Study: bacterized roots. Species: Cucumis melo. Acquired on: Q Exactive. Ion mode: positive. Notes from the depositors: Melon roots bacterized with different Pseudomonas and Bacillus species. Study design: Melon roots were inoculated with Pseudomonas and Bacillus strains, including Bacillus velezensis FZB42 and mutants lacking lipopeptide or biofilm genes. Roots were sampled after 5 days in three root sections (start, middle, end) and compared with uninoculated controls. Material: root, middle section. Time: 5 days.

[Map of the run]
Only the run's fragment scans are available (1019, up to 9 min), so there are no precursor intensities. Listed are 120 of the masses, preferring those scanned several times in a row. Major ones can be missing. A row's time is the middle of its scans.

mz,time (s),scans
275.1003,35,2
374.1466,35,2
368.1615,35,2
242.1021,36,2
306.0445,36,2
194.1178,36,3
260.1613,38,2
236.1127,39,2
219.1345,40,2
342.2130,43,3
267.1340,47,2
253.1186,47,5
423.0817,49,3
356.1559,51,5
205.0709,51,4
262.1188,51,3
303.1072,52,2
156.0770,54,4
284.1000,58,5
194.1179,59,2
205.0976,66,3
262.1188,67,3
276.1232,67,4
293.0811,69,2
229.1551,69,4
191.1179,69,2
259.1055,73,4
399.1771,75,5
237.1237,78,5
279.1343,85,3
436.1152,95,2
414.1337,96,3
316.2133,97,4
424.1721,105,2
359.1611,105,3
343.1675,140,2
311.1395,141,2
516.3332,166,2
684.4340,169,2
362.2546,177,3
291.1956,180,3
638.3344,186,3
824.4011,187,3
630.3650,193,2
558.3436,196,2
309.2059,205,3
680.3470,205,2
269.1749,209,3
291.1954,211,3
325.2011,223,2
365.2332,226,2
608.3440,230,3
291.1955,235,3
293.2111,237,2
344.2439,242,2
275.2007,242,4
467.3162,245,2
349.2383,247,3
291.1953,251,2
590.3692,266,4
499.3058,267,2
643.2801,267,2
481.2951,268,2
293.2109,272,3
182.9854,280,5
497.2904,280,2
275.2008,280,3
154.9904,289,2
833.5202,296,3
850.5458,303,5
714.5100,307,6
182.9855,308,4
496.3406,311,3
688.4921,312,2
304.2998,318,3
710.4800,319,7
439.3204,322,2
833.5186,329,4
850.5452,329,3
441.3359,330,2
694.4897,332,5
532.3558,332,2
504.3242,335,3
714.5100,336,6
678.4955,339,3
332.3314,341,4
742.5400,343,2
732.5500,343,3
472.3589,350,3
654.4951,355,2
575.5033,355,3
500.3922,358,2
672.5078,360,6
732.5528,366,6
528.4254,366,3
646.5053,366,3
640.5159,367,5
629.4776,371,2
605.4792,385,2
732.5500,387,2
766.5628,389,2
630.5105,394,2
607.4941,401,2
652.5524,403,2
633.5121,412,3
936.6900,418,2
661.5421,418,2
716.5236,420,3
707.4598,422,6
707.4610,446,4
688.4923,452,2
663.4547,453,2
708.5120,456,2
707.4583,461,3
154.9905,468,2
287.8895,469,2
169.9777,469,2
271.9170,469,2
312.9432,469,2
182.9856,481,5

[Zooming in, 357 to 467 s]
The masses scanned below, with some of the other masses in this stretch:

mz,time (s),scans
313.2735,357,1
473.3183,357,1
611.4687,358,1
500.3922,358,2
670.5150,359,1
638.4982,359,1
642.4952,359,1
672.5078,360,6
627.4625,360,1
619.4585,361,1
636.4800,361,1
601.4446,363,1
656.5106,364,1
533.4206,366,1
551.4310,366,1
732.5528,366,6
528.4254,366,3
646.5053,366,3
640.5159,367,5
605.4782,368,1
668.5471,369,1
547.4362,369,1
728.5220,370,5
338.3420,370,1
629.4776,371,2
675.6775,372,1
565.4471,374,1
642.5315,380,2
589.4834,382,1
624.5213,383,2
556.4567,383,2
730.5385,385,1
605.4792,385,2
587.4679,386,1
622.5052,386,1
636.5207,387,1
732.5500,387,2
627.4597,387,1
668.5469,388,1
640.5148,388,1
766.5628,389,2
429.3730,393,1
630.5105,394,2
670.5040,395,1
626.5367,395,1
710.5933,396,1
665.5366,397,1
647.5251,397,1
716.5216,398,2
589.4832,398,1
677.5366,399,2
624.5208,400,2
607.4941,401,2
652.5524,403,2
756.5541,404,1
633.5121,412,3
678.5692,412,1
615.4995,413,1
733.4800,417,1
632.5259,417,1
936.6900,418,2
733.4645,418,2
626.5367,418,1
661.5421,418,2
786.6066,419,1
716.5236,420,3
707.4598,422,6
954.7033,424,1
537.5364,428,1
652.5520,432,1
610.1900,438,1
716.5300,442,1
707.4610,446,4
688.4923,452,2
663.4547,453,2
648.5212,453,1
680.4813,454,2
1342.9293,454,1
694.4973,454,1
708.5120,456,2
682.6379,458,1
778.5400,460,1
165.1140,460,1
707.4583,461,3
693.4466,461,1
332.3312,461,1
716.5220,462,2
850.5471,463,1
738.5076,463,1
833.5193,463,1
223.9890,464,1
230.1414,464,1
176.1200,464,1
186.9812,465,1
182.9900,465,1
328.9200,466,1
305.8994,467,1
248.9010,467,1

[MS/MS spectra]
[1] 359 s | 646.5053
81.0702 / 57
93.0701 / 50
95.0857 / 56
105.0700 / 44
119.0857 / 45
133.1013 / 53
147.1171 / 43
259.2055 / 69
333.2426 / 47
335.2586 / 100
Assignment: Tentative composition C39H68NO6+.
Peak assignments:
- 81.0702: C6H9+
- 93.0701: C7H9+
- 95.0857: C7H11+
- 105.0700: C8H9+
- 119.0857: C9H11+
- 133.1013: C10H13+
- 147.1171: C11H15+
- 259.2055: C18H27O+
- 333.2426: C21H33O3+
- 335.2586: C21H35O3+

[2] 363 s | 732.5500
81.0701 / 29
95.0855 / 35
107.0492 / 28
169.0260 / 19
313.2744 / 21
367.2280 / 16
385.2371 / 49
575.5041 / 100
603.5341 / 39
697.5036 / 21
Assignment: Likely formula C40H75O8P ([M+NH4]+, ion C40H79NO8P+). Confidence 0.93. Likely class: Glycerophospholipids.
Peak assignments:
- 81.0701: C6H9+
- 95.0855: C7H11+
- 107.0492: C7H7O+
- 169.0260: C4H10O5P+
- 313.2744: C19H37O3+
- 367.2280: C24H31O3+
- 575.5041: C37H67O4+
- 603.5341: C39H71O4+

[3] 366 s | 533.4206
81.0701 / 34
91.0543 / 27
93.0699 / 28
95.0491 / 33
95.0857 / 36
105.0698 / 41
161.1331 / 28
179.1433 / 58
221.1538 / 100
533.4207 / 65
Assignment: Tentative composition C33H57O5+. Confidence 0.80.
Peak assignments:
- 81.0701: C6H9+
- 91.0543: C7H7+
- 93.0699: C7H9+
- 95.0491: C6H7O+
- 95.0857: C7H11+
- 105.0698: C8H9+
- 161.1331: C12H17+
- 179.1433: C12H19O+
- 221.1538: C14H21O2+
- 533.4207: precursor

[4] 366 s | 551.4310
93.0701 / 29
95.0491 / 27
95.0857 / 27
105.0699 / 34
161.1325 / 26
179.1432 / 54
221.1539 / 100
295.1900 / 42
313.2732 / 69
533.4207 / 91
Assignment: Ion formula C33H59O6+; adduct and structure open. Confidence 0.96.
Peak assignments:
- 93.0701: C7H9+
- 95.0491: C6H7O+
- 95.0857: C7H11+
- 105.0699: C8H9+
- 161.1325: C12H17+
- 179.1432: C12H19O+
- 221.1539: C14H21O2+
- 295.1900: C17H27O4+
- 313.2732: C19H37O3+
- 533.4207: C33H57O5+ (H2O lost)

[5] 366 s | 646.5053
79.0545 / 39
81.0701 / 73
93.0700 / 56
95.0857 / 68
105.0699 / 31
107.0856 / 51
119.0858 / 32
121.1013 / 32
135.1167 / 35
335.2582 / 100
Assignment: Tentative composition C39H68NO6+.
Peak assignments:
- 79.0545: C6H7+
- 81.0701: C6H9+
- 93.0700: C7H9+
- 95.0857: C7H11+
- 105.0699: C8H9+
- 107.0856: C8H11+
- 119.0858: C9H11+
- 135.1167: C10H15+
- 335.2582: C21H35O3+

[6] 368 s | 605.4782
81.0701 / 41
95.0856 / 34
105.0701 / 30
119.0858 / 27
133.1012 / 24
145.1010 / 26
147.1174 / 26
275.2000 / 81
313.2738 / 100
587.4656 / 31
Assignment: Ion formula C37H65O6+; adduct and structure open. Confidence 0.92.
Peak assignments:
- 81.0701: C6H9+
- 95.0856: C7H11+
- 105.0701: C8H9+
- 119.0858: C9H11+
- 133.1012: C10H13+
- 145.1010: C11H13+
- 147.1174: C11H15+
- 275.2000: C18H27O2+
- 313.2738: C19H37O3+
- 587.4656: C37H63O5+ (H2O lost)

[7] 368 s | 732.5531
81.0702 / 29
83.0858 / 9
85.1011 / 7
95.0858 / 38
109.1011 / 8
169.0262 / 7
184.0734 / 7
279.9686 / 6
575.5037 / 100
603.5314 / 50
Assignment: Likely formula C40H75O8P ([M+NH4]+, ion C40H79NO8P+). Confidence 0.95.
Peak assignments:
- 81.0702: C6H9+
- 83.0858: C6H11+
- 85.1011: C6H13+
- 95.0858: C7H11+
- 109.1011: C8H13+
- 169.0262: C4H10O5P+
- 184.0734: C5H15NO4P+
- 575.5037: C37H67O4+

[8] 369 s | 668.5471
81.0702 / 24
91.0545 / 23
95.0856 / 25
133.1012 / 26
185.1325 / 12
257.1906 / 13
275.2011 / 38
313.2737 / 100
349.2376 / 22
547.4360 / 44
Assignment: Tentative composition C39H74NO7+.
Peak assignments:
- 81.0702: C6H9+
- 91.0545: C7H7+
- 95.0856: C7H11+
- 133.1012: C10H13+
- 185.1325: C14H17+
- 257.1906: C18H25O+
- 275.2011: C18H27O2+
- 313.2737: C19H37O3+
- 349.2376: C21H33O4+

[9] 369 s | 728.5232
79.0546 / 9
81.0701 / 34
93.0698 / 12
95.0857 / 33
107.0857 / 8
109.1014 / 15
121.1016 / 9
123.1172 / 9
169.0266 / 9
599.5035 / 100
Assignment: [M+NH4]+ of C40H71O8P; probably CCCCCC=CCC=CCCCCCCCC(=O)OCC(COP(=O)(O)OC)OC(=O)CCCCCCCC=CCC=CCCCCC or a near isomer. Confidence 0.74.
Peak assignments:
- 79.0546: C6H7+
- 81.0701: C6H9+
- 93.0698: C7H9+
- 95.0857: C7H11+
- 107.0857: C8H11+
- 109.1014: C8H13+
- 123.1172: C9H15+
- 169.0266: C4H10O5P+
- 599.5035: C39H67O4+

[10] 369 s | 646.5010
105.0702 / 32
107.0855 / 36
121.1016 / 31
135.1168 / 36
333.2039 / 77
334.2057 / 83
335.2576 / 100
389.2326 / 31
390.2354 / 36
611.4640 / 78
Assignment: Tentative composition C39H68NO6+.
Peak assignments:
- 105.0702: C8H9+
- 107.0855: C8H11+
- 135.1168: C10H15+
- 335.2576: C21H35O3+
- 389.2326: C23H33O5+

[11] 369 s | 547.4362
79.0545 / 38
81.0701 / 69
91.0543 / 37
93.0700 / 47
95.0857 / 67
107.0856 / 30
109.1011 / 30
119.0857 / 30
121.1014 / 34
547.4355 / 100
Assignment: Tentative composition C34H59O5+.
Peak assignments:
- 79.0545: C6H7+
- 81.0701: C6H9+
- 91.0543: C7H7+
- 93.0700: C7H9+
- 95.0857: C7H11+
- 107.0856: C8H11+
- 109.1011: C8H13+
- 119.0857: C9H11+
- 547.4355: precursor

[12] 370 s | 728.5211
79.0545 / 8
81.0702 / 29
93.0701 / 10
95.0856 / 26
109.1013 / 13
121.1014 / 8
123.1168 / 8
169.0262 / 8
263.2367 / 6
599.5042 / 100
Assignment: [M+NH4]+ of C40H71O8P; probably CCCCCC=CCC=CCCCCCCCC(=O)OCC(COP(=O)(O)OC)OC(=O)CCCCCCCC=CCC=CCCCCC or a near isomer. Confidence 0.74. Likely class: Glycerophospholipids.
Peak assignments:
- 79.0545: C6H7+
- 81.0702: C6H9+
- 93.0701: C7H9+
- 95.0856: C7H11+
- 109.1013: C8H13+
- 123.1168: C9H15+
- 169.0262: C4H10O5P+
- 263.2367: C18H31O+
- 599.5042: C39H67O4+

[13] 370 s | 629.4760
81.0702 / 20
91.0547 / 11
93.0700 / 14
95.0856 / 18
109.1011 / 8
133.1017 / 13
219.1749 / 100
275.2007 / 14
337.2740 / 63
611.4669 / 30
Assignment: Tentative composition C39H65O6+. Another ion of the same compound would help confirm this. Confidence 0.51.
Peak assignments:
- 81.0702: C6H9+
- 91.0547: C7H7+
- 93.0700: C7H9+
- 95.0856: C7H11+
- 109.1011: C8H13+
- 133.1017: C10H13+
- 219.1749: C15H23O+
- 275.2007: C18H27O2+
- 337.2740: C21H37O3+
- 611.4669: C39H63O5+ (H2O lost)

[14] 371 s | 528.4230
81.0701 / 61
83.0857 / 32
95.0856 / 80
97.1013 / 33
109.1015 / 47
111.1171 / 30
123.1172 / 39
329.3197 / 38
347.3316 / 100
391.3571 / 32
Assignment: Fragments with one fitting formula: 123.1172 C9H15+, 111.1171 C8H15+, 109.1015 C8H13+, 97.1013 C7H13+, 95.0856 C7H11+, 83.0857 C6H11+, 81.0701 C6H9+.

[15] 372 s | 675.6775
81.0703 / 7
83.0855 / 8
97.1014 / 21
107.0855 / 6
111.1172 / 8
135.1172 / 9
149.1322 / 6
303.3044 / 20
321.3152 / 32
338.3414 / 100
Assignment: Ion formula C44H87N2O2+; adduct and structure open. Confidence 0.99. Likely class: Fatty Acyls.
Peak assignments:
- 81.0703: C6H9+
- 83.0855: C6H11+
- 97.1014: C7H13+
- 107.0855: C8H11+
- 111.1172: C8H15+
- 135.1172: C10H15+
- 149.1322: C11H17+
- 303.3044: C22H39+
- 321.3152: C22H41O+
- 338.3414: C22H44NO+

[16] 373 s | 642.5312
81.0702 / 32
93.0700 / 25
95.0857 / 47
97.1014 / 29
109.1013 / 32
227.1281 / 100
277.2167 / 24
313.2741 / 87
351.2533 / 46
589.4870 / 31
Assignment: Likely formula C37H68O7 ([M+NH4]+, ion C37H72NO7+). Confidence 0.79.
Peak assignments:
- 81.0702: C6H9+
- 93.0700: C7H9+
- 95.0857: C7H11+
- 97.1014: C7H13+
- 109.1013: C8H13+
- 227.1281: C12H19O4+
- 277.2167: C18H29O2+
- 313.2741: C19H37O3+
- 351.2533: C21H35O4+

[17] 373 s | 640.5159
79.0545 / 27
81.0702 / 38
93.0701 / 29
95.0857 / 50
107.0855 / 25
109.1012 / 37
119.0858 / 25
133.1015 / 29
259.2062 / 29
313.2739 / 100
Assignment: Tentative composition C37H70NO7+. Confidence 0.52.
Peak assignments:
- 79.0545: C6H7+
- 81.0702: C6H9+
- 93.0701: C7H9+
- 95.0857: C7H11+
- 107.0855: C8H11+
- 109.1012: C8H13+
- 119.0858: C9H11+
- 133.1015: C10H13+
- 259.2062: C18H27O+
- 313.2739: C19H37O3+

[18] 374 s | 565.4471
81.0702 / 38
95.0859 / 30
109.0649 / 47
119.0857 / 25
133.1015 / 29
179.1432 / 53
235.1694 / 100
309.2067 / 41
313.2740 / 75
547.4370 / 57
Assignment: Tentative composition C34H61O6+. Confidence 0.88.
Peak assignments:
- 81.0702: C6H9+
- 95.0859: C7H11+
- 109.0649: C7H9O+
- 119.0857: C9H11+
- 133.1015: C10H13+
- 179.1432: C12H19O+
- 235.1694: C15H23O2+
- 309.2067: C18H29O4+
- 313.2740: C19H37O3+
- 547.4370: C34H59O5+ (H2O lost)

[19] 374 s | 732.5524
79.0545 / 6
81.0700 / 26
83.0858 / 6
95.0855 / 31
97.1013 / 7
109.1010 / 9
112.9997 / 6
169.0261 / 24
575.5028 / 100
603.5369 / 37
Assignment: Likely formula C40H75O8P ([M+NH4]+, ion C40H79NO8P+). Confidence 0.97.
Peak assignments:
- 79.0545: C6H7+
- 81.0700: C6H9+
- 83.0858: C6H11+
- 95.0855: C7H11+
- 97.1013: C7H13+
- 109.1010: C8H13+
- 112.9997: CH6O4P+
- 169.0261: C4H10O5P+
- 575.5028: C37H67O4+
- 603.5369: C39H71O4+

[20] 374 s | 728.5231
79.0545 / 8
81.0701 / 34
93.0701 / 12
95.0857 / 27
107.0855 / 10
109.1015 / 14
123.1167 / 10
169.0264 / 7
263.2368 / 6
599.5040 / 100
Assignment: [M+NH4]+ of C40H71O8P; probably CCCCCC=CCC=CCCCCCCCC(=O)OCC(COP(=O)(O)OC)OC(=O)CCCCCCCC=CCC=CCCCCC or a near isomer. Confidence 0.74. Likely class: Glycerophospholipids.
Peak assignments:
- 79.0545: C6H7+
- 81.0701: C6H9+
- 93.0701: C7H9+
- 95.0857: C7H11+
- 107.0855: C8H11+
- 109.1015: C8H13+
- 123.1167: C9H15+
- 169.0264: C4H10O5P+
- 263.2368: C18H31O+
- 599.5040: C39H67O4+

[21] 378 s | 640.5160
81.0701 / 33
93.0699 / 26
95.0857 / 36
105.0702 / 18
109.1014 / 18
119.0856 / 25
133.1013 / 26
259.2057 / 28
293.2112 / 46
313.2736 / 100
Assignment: Tentative composition C37H70NO7+. Confidence 0.52.
Peak assignments:
- 81.0701: C6H9+
- 93.0699: C7H9+
- 95.0857: C7H11+
- 105.0702: C8H9+
- 109.1014: C8H13+
- 119.0856: C9H11+
- 133.1013: C10H13+
- 259.2057: C18H27O+
- 293.2112: C18H29O3+
- 313.2736: C19H37O3+

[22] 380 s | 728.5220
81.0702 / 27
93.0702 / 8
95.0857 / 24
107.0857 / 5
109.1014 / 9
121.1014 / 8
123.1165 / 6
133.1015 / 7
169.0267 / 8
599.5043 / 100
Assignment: [M+NH4]+ of C40H71O8P; probably CCCCCC=CCC=CCCCCCCCC(=O)OCC(COP(=O)(O)OC)OC(=O)CCCCCCCC=CCC=CCCCCC or a near isomer. Confidence 0.74. Likely class: Glycerophospholipids.
Peak assignments:
- 81.0702: C6H9+
- 93.0702: C7H9+
- 95.0857: C7H11+
- 107.0857: C8H11+
- 109.1014: C8H13+
- 123.1165: C9H15+
- 133.1015: C10H13+
- 169.0267: C4H10O5P+
- 599.5043: C39H67O4+

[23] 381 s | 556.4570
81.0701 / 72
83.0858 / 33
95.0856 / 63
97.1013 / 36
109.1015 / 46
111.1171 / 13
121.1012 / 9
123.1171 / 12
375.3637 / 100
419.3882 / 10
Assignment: Tentative composition C32H62NO6+. The call may need more than this one scan. Confidence 0.61.
Peak assignments:
- 81.0701: C6H9+
- 83.0858: C6H11+
- 95.0856: C7H11+
- 97.1013: C7H13+
- 109.1015: C8H13+
- 111.1171: C8H15+
- 123.1171: C9H15+
- 375.3637: C26H47O+ (C6H15NO5 lost)
- 419.3882: C28H51O2+ (C4H11NO4 lost)

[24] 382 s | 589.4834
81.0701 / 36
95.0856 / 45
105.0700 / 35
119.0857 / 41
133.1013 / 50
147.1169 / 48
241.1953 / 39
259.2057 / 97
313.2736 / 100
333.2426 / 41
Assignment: Appears at about the same time as scan 16, and together they fit one molecule, C37H68O7, as [M+NH4]+ there and [M+H-2H2O]+ here. The ion is then C37H65O5+.
Peak assignments:
- 81.0701: C6H9+
- 95.0856: C7H11+
- 105.0700: C8H9+
- 119.0857: C9H11+
- 133.1013: C10H13+
- 147.1169: C11H15+
- 241.1953: C18H25+
- 259.2057: C18H27O+
- 313.2736: C19H37O3+
- 333.2426: C21H33O3+

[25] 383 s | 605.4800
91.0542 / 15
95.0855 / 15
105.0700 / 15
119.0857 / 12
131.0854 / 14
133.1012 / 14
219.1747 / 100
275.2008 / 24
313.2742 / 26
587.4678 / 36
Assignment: Tentative composition C37H65O6+.
Peak assignments:
- 91.0542: C7H7+
- 95.0855: C7H11+
- 105.0700: C8H9+
- 119.0857: C9H11+
- 131.0854: C10H11+
- 133.1012: C10H13+
- 219.1747: C15H23O+
- 275.2008: C18H27O2+
- 313.2742: C19H37O3+
- 587.4678: C37H63O5+ (H2O lost)

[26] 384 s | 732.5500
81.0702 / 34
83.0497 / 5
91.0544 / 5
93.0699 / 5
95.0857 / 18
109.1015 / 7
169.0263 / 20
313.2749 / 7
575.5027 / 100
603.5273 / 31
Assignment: Tentative composition C40H77NO8P+. What was isolated is the M+2 isotope of that ion. Confidence 0.51.

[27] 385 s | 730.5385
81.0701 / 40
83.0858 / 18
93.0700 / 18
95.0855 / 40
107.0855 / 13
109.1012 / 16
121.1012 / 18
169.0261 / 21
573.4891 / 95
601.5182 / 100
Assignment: Likely formula C40H73O8P ([M+NH4]+, ion C40H77NO8P+). Confidence 0.94.
Ranked candidates for C40H73O8P [M+NH4]+:
- CCC=CCC=CCC=CCCCCCCCCCC(=O)OC(COC(=O)CCCCCCCCCCCCCCC)COP(=O)(O)OC, p=0.10
- CCC=CCC=CCC=CCCCCCCCC(=O)OC(COC(=O)CCCCCCCCCCCCCCC)COP(=O)(O)OCCC (in silico), p=0.05
- CCC=CCC=CCC=CCCCCCCCC(=O)OC(COC(=O)CCCCCCCCCCCCCCCCC)COP(=O)(O)OC, p=0.04
- other, p=0.81
Peak assignments:
- 81.0701: C6H9+
- 83.0858: C6H11+
- 93.0700: C7H9+
- 95.0855: C7H11+
- 107.0855: C8H11+
- 109.1012: C8H13+
- 169.0261: C4H10O5P+
- 573.4891: C37H65O4+
- 601.5182: C39H69O4+

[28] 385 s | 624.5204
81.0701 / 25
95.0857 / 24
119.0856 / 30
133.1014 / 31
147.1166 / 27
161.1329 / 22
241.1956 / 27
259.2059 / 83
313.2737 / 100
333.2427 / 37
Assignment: Tentative composition C37H70NO6+.
Peak assignments:
- 81.0701: C6H9+
- 95.0857: C7H11+
- 119.0856: C9H11+
- 133.1014: C10H13+
- 147.1166: C11H15+
- 161.1329: C12H17+
- 241.1956: C18H25+
- 259.2059: C18H27O+
- 313.2737: C19H37O3+
- 333.2427: C21H33O3+

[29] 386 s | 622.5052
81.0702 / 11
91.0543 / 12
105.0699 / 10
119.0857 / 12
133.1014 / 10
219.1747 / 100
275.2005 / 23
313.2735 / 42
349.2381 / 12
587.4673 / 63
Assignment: Tentative composition C37H68NO6+.
Peak assignments:
- 81.0702: C6H9+
- 91.0543: C7H7+
- 105.0699: C8H9+
- 119.0857: C9H11+
- 133.1014: C10H13+
- 219.1747: C15H23O+
- 275.2005: C18H27O2+
- 313.2735: C19H37O3+
- 349.2381: C21H33O4+
- 587.4673: C37H63O5+ (H2O + NH3 lost)

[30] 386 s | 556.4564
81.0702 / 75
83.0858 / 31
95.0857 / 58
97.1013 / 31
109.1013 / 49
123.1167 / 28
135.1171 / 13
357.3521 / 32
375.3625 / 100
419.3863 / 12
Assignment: Fragments with one fitting formula: 135.1171 C10H15+, 123.1167 C9H15+, 109.1013 C8H13+, 97.1013 C7H13+, 95.0857 C7H11+, 83.0858 C6H11+, 81.0702 C6H9+.

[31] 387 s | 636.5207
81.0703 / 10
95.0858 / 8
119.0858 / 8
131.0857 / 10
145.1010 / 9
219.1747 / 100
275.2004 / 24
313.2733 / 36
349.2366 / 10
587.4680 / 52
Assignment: Likely formula C38H66O6 ([M+NH4]+, ion C38H70NO6+). Confidence 0.83.
Peak assignments:
- 81.0703: C6H9+
- 95.0858: C7H11+
- 119.0858: C9H11+
- 131.0857: C10H11+
- 145.1010: C11H13+
- 219.1747: C15H23O+
- 275.2004: C18H27O2+
- 313.2733: C19H37O3+
- 349.2366: C21H33O4+
- 587.4680: C37H63O5+

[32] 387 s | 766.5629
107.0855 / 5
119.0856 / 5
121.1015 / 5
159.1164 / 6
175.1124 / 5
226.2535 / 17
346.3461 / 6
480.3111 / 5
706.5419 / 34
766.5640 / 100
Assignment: Neutral losses: C2H4O2 to 706.5419. Fragments with one fitting formula: 159.1164 C12H15+, 119.0856 C9H11+, 107.0855 C8H11+.

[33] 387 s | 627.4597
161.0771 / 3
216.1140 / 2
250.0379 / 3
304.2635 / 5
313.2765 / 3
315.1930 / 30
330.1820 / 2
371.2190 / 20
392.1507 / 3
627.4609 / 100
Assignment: Tentative composition C37H64NaO6+.
Peak assignments:
- 315.1930: C18H28NaO3+
- 371.2190: C21H32NaO4+
- 627.4609: precursor

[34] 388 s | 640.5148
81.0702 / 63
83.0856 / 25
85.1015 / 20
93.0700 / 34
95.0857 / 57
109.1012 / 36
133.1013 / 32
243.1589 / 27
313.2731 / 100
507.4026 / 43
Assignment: Likely formula C37H66O7 ([M+NH4]+, ion C37H70NO7+). Confidence 0.73.
Peak assignments:
- 81.0702: C6H9+
- 83.0856: C6H11+
- 85.1015: C6H13+
- 93.0700: C7H9+
- 95.0857: C7H11+
- 109.1012: C8H13+
- 133.1013: C10H13+
- 243.1589: C13H23O4+
- 313.2731: C19H37O3+
- 507.4026: C31H55O5+ (C6H15NO2 lost)

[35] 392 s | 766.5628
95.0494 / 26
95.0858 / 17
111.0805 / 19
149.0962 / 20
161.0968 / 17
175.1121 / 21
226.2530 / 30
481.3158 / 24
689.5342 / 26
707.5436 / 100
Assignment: Fragments with one fitting formula: 95.0858 C7H11+, 95.0494 C6H7O+.

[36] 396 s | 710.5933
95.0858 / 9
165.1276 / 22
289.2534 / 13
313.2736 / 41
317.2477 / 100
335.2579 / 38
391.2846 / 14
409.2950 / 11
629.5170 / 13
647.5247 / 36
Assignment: Tentative composition C42H80NO7+. Confidence 0.57.
Peak assignments:
- 95.0858: C7H11+
- 165.1276: C11H17O+
- 289.2534: C20H33O+
- 313.2736: C19H37O3+
- 317.2477: C21H33O2+
- 335.2579: C21H35O3+
- 409.2950: C24H41O5+
- 629.5170: C40H69O5+
- 647.5247: C40H71O6+

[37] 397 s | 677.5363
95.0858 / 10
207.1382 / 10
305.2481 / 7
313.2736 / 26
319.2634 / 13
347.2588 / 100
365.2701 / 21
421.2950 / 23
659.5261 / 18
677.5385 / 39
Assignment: Tentative composition C41H73O7+. Confidence 0.66.
Peak assignments:
- 95.0858: C7H11+
- 207.1382: C13H19O2+
- 305.2481: C20H33O2+
- 313.2736: C19H37O3+
- 319.2634: C21H35O2+
- 347.2588: C22H35O3+
- 365.2701: C22H37O4+
- 421.2950: C25H41O5+
- 659.5261: C41H71O6+ (H2O lost)
- 677.5385: precursor

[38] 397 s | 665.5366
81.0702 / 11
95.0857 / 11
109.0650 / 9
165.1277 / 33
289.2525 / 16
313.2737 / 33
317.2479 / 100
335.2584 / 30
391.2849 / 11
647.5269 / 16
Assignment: Tentative composition C40H73O7+. Confidence 0.66.
Peak assignments:
- 81.0702: C6H9+
- 95.0857: C7H11+
- 109.0650: C7H9O+
- 165.1277: C11H17O+
- 289.2525: C20H33O+
- 313.2737: C19H37O3+
- 317.2479: C21H33O2+
- 335.2584: C21H35O3+
- 391.2849: C24H39O4+
- 647.5269: C40H71O6+ (H2O lost)

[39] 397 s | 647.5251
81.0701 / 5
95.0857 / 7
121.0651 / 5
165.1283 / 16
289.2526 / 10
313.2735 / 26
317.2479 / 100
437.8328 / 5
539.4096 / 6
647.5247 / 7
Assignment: Candidate ion formulas, none certain: C40H71O6+, score 0.84. Top candidate: [M+H]+ of C40H70O6. Assuming C40H71O6+: fragment formulas: 317.2479 C21H33O2+, 313.2735 C19H37O3+, 289.2526 C20H33O+, 165.1283 C11H17O+, 121.0651 C8H9O+, 95.0857 C7H11+, 81.0701 C6H9+.

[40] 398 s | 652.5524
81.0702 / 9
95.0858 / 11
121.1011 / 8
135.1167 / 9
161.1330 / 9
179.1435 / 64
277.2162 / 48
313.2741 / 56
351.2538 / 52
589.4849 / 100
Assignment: Likely formula C39H70O6 ([M+NH4]+, ion C39H74NO6+). Confidence 0.99.
Peak assignments:
- 81.0702: C6H9+
- 95.0858: C7H11+
- 135.1167: C10H15+
- 161.1330: C12H17+
- 179.1435: C12H19O+
- 277.2162: C18H29O2+
- 313.2741: C19H37O3+
- 351.2538: C21H35O4+
- 589.4849: C37H65O5+

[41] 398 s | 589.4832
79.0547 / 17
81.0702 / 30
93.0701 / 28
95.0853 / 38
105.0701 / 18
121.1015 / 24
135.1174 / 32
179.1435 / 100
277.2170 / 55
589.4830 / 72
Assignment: Tentative composition C37H65O5+.
Peak assignments:
- 79.0547: C6H7+
- 81.0702: C6H9+
- 93.0701: C7H9+
- 95.0853: C7H11+
- 105.0701: C8H9+
- 135.1174: C10H15+
- 179.1435: C12H19O+
- 277.2170: C18H29O2+
- 589.4830: precursor

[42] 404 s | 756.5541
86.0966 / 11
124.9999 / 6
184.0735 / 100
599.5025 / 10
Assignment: PC 34:3, C42H78NO8P, [M+H]+; phosphatidylcholine by its class-specific fragments.
Peak assignments:
- 86.0966: C5H12N+
- 124.9999: C2H6O4P+
- 184.0735: C5H15NO4P+
- 599.5025: C39H67O4+

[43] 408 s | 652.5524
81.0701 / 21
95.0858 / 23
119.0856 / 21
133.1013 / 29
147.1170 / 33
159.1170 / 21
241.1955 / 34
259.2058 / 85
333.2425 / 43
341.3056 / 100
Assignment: Tentative composition C39H74NO6+.
Peak assignments:
- 81.0701: C6H9+
- 95.0858: C7H11+
- 119.0856: C9H11+
- 133.1013: C10H13+
- 147.1170: C11H15+
- 159.1170: C12H15+
- 241.1955: C18H25+
- 259.2058: C18H27O+
- 333.2425: C21H33O3+
- 341.3056: C21H41O3+

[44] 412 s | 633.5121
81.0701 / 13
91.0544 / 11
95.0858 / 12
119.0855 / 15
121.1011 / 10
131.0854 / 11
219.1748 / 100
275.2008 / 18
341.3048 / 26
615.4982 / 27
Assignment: Candidate ion formulas, none certain: C39H69O6+, score 0.78. Top candidate: [M+H]+ of C39H68O6. Assuming C39H69O6+: assigned product ions: 615.4982 C39H67O5+, 341.3048 C21H41O3+, 275.2008 C18H27O2+, 219.1748 C15H23O+, 131.0854 C10H11+, 119.0855 C9H11+, 95.0858 C7H11+, 91.0544 C7H7+, 81.0701 C6H9+.

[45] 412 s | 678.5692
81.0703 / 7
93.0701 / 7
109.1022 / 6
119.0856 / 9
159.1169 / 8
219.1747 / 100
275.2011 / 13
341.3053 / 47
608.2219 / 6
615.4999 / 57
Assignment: Likely formula C41H72O6 ([M+NH4]+, ion C41H76NO6+). Confidence 0.72.
Peak assignments:
- 81.0703: C6H9+
- 93.0701: C7H9+
- 109.1022: C8H13+
- 119.0856: C9H11+
- 159.1169: C12H15+
- 219.1747: C15H23O+
- 275.2011: C18H27O2+
- 341.3053: C21H41O3+
- 615.4999: C39H67O5+

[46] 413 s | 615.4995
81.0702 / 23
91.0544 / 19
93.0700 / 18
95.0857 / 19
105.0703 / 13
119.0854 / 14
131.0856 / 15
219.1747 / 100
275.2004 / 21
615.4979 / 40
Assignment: Tentative composition C39H67O5+.
Peak assignments:
- 81.0702: C6H9+
- 91.0544: C7H7+
- 93.0700: C7H9+
- 95.0857: C7H11+
- 105.0703: C8H9+
- 119.0854: C9H11+
- 131.0856: C10H11+
- 219.1747: C15H23O+
- 275.2004: C18H27O2+
- 615.4979: precursor

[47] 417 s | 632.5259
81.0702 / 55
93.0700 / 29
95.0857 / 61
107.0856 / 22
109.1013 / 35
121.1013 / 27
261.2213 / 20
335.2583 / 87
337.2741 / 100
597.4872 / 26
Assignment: Fragments are those of a diacylglycerol. Mass fits DG 18:2_18:3, C39H66O5, as [M+NH4]+.
Peak assignments:
- 81.0702: C6H9+
- 93.0700: C7H9+
- 95.0857: C7H11+
- 107.0856: C8H11+
- 109.1013: C8H13+
- 261.2213: C18H29O+
- 335.2583: C21H35O3+
- 337.2741: C21H37O3+
- 597.4872: C39H65O4+ (H2O + NH3 lost)

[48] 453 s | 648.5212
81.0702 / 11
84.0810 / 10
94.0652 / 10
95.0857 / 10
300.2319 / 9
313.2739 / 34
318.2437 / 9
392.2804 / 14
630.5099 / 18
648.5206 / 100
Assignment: Tentative composition C39H70NO6+. Confidence 0.85.
Peak assignments:
- 81.0702: C6H9+
- 84.0810: C5H10N+
- 94.0652: C6H8N+
- 95.0857: C7H11+
- 300.2319: C20H30NO+
- 313.2739: C19H37O3+
- 318.2437: C20H32NO2+
- 392.2804: C23H38NO4+
- 630.5099: C39H68NO5+ (H2O lost)
- 648.5206: precursor

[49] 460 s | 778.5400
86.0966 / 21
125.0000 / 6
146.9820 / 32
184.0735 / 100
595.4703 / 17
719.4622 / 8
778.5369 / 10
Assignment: Ion formula C42H78NNaO8P+; adduct and structure open. Confidence 0.97. Likely class: Glycerophospholipids.
Peak assignments:
- 86.0966: C5H12N+
- 146.9820: C2H5NaO4P+
- 719.4622: C39H69NaO8P+ (C3H9N lost)
- 778.5369: precursor

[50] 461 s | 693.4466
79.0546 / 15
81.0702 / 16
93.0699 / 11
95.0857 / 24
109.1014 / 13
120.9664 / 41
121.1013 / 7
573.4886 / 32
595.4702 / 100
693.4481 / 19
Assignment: Likely formula C37H67O8P ([M+Na]+, ion C37H67NaO8P+). Confidence 0.95.
Peak assignments:
- 79.0546: C6H7+
- 81.0702: C6H9+
- 93.0699: C7H9+
- 95.0857: C7H11+
- 109.1014: C8H13+
- 573.4886: C35H66NaO4+ (C2HO4P lost)
- 595.4702: C37H64NaO4+ (H3PO4 lost)
- 693.4481: precursor

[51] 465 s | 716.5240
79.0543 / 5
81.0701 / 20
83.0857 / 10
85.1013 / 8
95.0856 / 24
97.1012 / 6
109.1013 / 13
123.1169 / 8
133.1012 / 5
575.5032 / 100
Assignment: PE 34:2, C39H74NO8P, [M+H]+; phosphatidylethanolamine by its class-specific fragments.
Peak assignments:
- 79.0543: C6H7+
- 81.0701: C6H9+
- 83.0857: C6H11+
- 85.1013: C6H13+
- 95.0856: C7H11+
- 97.1012: C7H13+
- 109.1013: C8H13+
- 123.1169: C9H15+
- 133.1012: C10H13+
- 575.5032: C37H67O4+ (C2H8NO4P lost)

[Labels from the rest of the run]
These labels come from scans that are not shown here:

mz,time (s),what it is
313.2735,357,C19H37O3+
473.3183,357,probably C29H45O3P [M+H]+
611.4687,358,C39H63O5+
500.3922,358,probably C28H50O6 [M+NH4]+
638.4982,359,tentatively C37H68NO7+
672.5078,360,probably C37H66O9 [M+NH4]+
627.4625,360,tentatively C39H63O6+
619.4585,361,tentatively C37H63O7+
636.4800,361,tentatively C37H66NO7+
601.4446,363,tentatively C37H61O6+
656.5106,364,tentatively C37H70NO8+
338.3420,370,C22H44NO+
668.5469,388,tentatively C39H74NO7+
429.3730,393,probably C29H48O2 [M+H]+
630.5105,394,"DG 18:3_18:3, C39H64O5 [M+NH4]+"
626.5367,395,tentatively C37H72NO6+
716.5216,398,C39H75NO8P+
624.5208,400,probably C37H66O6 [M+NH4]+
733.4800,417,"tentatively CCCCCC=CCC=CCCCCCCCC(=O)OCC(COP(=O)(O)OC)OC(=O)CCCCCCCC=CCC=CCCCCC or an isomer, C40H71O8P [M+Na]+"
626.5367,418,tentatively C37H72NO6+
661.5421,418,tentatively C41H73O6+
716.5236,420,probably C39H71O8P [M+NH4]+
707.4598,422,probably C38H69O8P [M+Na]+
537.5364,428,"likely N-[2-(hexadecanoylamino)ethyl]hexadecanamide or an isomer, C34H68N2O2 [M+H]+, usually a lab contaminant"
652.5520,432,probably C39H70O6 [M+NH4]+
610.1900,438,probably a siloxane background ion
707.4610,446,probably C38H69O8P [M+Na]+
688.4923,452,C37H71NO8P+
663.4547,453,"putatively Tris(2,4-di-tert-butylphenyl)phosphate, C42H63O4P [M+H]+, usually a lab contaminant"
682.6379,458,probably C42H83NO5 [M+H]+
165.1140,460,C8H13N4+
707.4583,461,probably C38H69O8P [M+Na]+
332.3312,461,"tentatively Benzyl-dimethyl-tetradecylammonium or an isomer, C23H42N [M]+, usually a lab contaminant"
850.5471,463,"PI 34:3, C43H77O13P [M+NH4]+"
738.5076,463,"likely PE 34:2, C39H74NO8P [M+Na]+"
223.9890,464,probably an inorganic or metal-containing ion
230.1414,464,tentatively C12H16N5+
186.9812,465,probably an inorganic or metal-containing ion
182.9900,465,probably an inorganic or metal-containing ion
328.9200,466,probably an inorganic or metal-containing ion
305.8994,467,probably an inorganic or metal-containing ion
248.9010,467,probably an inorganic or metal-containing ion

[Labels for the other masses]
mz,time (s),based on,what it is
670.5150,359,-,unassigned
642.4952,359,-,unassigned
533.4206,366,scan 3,tentatively C33H57O5+
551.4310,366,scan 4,C33H59O6+
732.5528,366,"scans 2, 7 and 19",probably C40H75O8P [M+NH4]+
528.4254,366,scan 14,unassigned
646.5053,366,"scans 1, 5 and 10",tentatively C39H68NO6+
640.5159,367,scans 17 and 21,tentatively C37H70NO7+
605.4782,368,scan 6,C37H65O6+
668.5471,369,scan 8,tentatively C39H74NO7+
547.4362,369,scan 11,tentatively C34H59O5+
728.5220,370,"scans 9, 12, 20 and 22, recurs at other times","likely CCCCCC=CCC=CCCCCCCCC(=O)OCC(COP(=O)(O)OC)OC(=O)CCCCCCCC=CCC=CCCCCC or an isomer, C40H71O8P [M+NH4]+ (perhaps background, or a peak's tail)"
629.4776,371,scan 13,tentatively C39H65O6+
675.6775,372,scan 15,C44H87N2O2+
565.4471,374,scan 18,tentatively C34H61O6+
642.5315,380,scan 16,probably C37H68O7 [M+NH4]+
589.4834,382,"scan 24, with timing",probably [M+H-2H2O]+ of the molecule that gives 642.5315 (C37H68O7)
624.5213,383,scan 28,tentatively C37H70NO6+
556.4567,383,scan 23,tentatively C32H62NO6+
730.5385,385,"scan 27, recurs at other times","probably C40H73O8P [M+NH4]+ (perhaps background, or a peak's tail)"
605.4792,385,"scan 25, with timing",probably [M+H-H2O]+ of the molecule that gives 640.5148 (C37H66O7)
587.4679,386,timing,probably [M+H-2H2O]+ of the molecule that gives 640.5148 (C37H66O7)
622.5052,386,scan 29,tentatively C37H68NO6+
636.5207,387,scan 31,probably C38H66O6 [M+NH4]+
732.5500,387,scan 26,perhaps an isotope peak of C40H77NO8P+
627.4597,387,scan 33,tentatively C37H64NaO6+
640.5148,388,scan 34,probably C37H66O7 [M+NH4]+
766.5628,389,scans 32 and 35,unassigned
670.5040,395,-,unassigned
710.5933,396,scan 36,tentatively C42H80NO7+
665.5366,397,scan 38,tentatively C40H73O7+
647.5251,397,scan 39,unassigned
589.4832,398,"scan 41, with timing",probably [M+H-H2O]+ of the molecule that gives 624.5208 (C37H66O6)
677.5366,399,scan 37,tentatively C41H73O7+
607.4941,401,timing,probably [M+H]+ of the molecule that gives 624.5208 (C37H66O6)
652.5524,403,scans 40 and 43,probably C39H70O6 [M+NH4]+
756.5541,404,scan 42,"PC 34:3, C42H78NO8P [M+H]+"
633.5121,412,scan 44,unassigned
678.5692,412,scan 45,probably C41H72O6 [M+NH4]+
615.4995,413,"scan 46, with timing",probably [M+H]+ of the molecule that gives 632.5259 (DG 18:2_18:3)
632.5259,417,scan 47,"DG 18:2_18:3, C39H66O5 [M+NH4]+"
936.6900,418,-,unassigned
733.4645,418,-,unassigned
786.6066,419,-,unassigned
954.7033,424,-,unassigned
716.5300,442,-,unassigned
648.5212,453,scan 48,tentatively C39H70NO6+
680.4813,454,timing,"probably [M+NH4]+ of the molecule that gives 663.4547 (putatively Tris(2,4-di-tert-butylphenyl)phosphate), usually a lab contaminant"
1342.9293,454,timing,"probably [2M+NH4]+ of the molecule that gives 663.4547 (putatively Tris(2,4-di-tert-butylphenyl)phosphate), usually a lab contaminant"
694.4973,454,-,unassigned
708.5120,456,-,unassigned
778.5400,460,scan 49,C42H78NNaO8P+
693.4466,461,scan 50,probably C37H67O8P [M+Na]+
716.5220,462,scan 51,"PE 34:2, C39H74NO8P [M+H]+"
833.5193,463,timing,probably [M+H]+ of the molecule that gives 850.5471 (PI 34:3)
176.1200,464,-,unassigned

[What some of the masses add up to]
- At 380 s, 2 masses probably come from one molecule, C37H68O7: 642.5315 [M+NH4]+ and 589.4834 [M+H-2H2O]+.
- At 388 s, 3 masses probably come from one molecule, C37H66O7: 640.5148 [M+NH4]+, 605.4792 [M+H-H2O]+ and 587.4679 [M+H-2H2O]+.
- At 400 s, 3 masses probably come from one molecule, C37H66O6: 624.5208 [M+NH4]+, 607.4941 [M+H]+ and 589.4832 [M+H-H2O]+.
- At 417 s, 2 masses probably come from one molecule, DG 18:2_18:3 (C39H66O5): 632.5259 [M+NH4]+ and 615.4995 [M+H]+.
- At 453 s, 3 masses probably come from one molecule, putatively Tris(2,4-di-tert-butylphenyl)phosphate (C42H63O4P), usually a lab contaminant: 663.4547 [M+H]+, 680.4813 [M+NH4]+ and 1342.9293 [2M+NH4]+.
- At 463 s, 2 masses probably come from one molecule, PI 34:3 (C43H77O13P): 850.5471 [M+NH4]+ and 833.5193 [M+H]+.